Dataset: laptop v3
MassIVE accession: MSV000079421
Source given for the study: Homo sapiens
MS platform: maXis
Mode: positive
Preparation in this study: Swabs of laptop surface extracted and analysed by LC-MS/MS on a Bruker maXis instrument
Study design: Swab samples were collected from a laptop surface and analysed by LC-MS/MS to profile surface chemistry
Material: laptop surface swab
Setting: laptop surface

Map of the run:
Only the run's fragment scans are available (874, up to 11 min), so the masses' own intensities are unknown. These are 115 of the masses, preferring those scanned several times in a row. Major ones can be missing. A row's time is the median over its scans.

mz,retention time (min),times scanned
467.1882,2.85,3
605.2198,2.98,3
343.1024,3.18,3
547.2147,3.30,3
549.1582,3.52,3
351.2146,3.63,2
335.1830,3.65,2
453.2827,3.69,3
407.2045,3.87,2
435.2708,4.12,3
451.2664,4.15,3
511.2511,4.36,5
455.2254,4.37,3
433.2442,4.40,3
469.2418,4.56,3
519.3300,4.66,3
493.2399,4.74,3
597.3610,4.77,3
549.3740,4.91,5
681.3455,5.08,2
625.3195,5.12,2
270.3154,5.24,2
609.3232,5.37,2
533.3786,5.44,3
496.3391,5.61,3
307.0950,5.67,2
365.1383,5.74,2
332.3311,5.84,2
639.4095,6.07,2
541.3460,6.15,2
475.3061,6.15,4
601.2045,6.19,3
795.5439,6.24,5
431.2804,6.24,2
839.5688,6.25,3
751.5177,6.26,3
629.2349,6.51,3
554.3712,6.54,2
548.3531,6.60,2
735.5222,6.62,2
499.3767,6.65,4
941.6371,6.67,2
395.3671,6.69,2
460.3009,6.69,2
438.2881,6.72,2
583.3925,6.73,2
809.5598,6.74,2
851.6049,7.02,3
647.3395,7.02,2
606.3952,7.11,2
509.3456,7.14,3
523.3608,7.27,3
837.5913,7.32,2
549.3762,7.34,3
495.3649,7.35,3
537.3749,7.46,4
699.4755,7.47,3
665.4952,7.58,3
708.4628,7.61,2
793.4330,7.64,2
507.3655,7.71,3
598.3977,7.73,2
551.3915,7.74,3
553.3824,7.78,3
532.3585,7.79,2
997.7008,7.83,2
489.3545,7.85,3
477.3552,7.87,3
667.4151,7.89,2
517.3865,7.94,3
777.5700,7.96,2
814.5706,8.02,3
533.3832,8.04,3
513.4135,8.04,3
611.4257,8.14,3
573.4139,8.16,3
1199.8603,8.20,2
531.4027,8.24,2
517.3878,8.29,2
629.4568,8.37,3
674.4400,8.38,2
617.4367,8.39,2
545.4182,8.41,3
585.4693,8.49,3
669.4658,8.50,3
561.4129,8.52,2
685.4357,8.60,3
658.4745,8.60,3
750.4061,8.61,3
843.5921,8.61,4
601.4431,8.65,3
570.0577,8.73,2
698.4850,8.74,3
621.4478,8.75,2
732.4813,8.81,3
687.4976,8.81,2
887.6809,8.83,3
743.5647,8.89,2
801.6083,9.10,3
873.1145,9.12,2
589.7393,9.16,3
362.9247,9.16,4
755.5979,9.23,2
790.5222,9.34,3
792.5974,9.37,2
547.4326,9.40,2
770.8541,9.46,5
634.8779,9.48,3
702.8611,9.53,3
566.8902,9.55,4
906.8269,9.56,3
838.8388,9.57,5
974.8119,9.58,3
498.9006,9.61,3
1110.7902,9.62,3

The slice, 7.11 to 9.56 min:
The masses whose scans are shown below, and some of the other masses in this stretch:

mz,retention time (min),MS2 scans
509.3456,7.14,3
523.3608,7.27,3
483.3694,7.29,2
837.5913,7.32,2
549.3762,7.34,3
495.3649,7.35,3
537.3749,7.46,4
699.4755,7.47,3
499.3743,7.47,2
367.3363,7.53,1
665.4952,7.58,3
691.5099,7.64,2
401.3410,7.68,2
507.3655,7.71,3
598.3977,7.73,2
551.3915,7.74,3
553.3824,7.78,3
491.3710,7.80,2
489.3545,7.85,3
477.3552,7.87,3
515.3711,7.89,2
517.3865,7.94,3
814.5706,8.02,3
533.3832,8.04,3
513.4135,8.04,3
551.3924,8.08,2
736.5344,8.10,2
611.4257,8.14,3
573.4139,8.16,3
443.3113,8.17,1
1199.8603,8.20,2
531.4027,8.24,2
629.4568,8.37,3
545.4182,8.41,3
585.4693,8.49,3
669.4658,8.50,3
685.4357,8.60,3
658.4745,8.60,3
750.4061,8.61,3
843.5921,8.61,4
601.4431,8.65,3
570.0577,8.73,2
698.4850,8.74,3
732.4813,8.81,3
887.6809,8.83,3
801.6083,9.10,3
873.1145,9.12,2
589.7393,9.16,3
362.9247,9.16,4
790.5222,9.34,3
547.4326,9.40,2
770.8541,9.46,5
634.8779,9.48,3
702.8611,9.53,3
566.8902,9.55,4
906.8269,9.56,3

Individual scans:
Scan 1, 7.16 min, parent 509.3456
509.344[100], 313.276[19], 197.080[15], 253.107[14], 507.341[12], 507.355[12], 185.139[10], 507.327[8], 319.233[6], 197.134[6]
No annotation.

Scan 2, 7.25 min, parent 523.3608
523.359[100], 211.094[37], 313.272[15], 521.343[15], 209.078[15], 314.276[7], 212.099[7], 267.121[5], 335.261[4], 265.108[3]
Best ion formula, uncertain: C28H52NaO7+.
Fragment ions: 209.078: C9H14NaO4+; 211.094: C9H16NaO4+; 313.272: C19H37O3+; 523.359: precursor

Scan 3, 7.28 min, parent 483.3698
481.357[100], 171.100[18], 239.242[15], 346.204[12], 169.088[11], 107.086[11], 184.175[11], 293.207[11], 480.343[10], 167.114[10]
Fragments with one fitting formula: 107.086 C8H11+.

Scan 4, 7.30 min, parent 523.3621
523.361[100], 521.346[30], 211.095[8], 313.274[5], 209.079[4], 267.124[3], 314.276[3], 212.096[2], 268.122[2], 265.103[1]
The ion is C28H52NaO7+.

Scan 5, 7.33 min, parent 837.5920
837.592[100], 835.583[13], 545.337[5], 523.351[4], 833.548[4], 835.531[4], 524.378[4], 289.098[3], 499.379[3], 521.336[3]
No confident match or formula.

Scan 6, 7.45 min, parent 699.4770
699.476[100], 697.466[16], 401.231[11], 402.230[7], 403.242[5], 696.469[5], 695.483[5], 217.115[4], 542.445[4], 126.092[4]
Unassigned.

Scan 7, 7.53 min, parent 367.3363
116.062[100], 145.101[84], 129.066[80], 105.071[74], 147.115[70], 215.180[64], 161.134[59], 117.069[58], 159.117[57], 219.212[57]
Best ion formula, uncertain: C27H43+. Much of the strong signal is not assigned to this ion.

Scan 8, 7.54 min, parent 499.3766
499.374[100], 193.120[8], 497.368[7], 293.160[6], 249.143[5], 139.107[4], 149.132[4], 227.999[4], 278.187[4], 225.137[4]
Best ion formula, uncertain: C30H52NaO4+. This scan alone may not settle the call.

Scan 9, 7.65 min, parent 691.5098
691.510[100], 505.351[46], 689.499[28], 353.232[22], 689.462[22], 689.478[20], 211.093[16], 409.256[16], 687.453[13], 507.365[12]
Candidate ion formulas, none certain: C36H71N2O10+, score 0.14.

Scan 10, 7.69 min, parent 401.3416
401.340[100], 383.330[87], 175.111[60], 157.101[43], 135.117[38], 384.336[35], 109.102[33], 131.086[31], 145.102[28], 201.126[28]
Ion C27H45O2+, likely [M+H]+ of C27H44O2; structure open.

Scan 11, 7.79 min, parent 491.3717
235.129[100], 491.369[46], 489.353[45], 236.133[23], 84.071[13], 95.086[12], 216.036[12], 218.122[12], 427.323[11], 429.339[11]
The ion is C30H51O5+. This scan alone may not settle the call. Much of the strong signal is not assigned to this ion.

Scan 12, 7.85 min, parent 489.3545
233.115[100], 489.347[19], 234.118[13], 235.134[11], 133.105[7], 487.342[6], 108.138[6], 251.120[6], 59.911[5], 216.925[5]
Best ion formula, uncertain: C30H49O5+. This scan alone may not settle the call.

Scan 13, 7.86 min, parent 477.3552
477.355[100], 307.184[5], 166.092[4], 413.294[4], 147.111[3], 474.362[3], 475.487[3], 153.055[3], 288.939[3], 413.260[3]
Best ion formula, uncertain: C29H49O5+. This scan alone may not settle the call.

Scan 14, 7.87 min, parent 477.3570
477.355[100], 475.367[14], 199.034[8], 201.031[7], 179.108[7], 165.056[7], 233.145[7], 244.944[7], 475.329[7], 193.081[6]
Best ion formula, uncertain: C29H49O5+.

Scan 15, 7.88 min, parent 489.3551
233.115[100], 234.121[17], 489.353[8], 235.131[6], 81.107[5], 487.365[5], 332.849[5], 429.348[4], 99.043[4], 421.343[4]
Best ion formula, uncertain: C30H49O5+. This scan alone may not settle the call.

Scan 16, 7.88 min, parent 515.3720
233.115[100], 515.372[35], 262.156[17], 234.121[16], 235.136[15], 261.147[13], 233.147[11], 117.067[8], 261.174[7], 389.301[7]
Best ion formula, uncertain: C32H51O5+.

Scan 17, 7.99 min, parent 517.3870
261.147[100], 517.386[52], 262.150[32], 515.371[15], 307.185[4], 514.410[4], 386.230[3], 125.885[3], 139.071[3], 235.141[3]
Ion C30H54NaO5+, likely [M+Na]+ of C30H54O5; structure open. This scan alone may not settle the call.

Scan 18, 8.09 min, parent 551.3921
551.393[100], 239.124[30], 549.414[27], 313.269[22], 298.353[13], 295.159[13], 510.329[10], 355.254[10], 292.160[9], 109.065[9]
Unknown.

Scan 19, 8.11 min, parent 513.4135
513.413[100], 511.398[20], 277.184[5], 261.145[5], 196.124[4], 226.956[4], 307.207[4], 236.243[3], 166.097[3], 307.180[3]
Fragments with one fitting formula: 166.097 C8H12N3O+.

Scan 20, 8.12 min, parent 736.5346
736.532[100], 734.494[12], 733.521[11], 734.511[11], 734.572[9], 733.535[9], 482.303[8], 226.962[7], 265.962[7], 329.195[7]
The ion is C40H75NNaO9+. This ion alone may not settle the call.

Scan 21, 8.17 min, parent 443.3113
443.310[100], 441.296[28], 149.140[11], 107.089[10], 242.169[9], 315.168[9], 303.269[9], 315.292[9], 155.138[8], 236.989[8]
Fragments with one fitting formula: 149.140 C5H17N4O+.

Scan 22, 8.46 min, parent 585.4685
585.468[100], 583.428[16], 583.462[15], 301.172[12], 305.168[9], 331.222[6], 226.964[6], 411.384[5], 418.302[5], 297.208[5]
Not annotated.

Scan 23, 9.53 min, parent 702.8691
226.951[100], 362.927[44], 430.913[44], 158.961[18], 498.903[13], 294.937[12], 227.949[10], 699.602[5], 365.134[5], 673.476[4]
Reads as salt cluster ion (C10H6O16F6Na9+).

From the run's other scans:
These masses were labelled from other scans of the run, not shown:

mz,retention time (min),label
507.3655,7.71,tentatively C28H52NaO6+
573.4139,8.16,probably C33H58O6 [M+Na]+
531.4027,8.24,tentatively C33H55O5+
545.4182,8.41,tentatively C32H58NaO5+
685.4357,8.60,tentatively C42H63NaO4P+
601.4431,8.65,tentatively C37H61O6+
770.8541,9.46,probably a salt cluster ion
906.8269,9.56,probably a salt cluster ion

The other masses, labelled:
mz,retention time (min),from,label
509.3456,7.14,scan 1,not assigned
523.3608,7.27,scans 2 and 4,tentatively C28H52NaO7+
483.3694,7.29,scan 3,not assigned
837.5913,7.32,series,"likely an ethoxylated polymer, one of a series with steps of C2H4O"
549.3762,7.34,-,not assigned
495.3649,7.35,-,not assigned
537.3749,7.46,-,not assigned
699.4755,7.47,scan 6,not assigned
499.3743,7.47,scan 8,tentatively C30H52NaO4+
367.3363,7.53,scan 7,tentatively C27H43+ (the spectrum may be mixed)
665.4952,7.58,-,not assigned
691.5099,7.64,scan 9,not assigned
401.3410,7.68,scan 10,probably C27H44O2 [M+H]+
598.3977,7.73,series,"likely an ethoxylated polymer, one of a series with steps of C2H4O"
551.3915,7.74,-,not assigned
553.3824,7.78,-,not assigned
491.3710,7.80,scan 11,probably C30H51O5+ (the spectrum may be mixed)
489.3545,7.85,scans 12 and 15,tentatively C30H49O5+
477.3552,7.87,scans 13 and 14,tentatively C29H49O5+
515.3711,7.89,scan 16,tentatively C32H51O5+
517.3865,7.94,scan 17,probably C30H54O5 [M+Na]+
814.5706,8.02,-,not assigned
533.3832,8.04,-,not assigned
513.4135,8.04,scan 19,not assigned
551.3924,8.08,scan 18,not assigned
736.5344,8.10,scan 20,probably C40H75NNaO9+
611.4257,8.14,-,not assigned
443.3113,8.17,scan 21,not assigned
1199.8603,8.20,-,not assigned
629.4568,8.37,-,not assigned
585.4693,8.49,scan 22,not assigned
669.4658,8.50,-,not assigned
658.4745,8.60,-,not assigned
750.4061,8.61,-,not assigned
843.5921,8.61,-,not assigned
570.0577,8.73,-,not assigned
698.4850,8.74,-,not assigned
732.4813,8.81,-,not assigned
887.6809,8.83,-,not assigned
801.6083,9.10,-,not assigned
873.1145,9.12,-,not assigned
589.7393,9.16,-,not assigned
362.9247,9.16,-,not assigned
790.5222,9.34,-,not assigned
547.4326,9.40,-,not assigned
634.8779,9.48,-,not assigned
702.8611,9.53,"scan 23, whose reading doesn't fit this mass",not assigned
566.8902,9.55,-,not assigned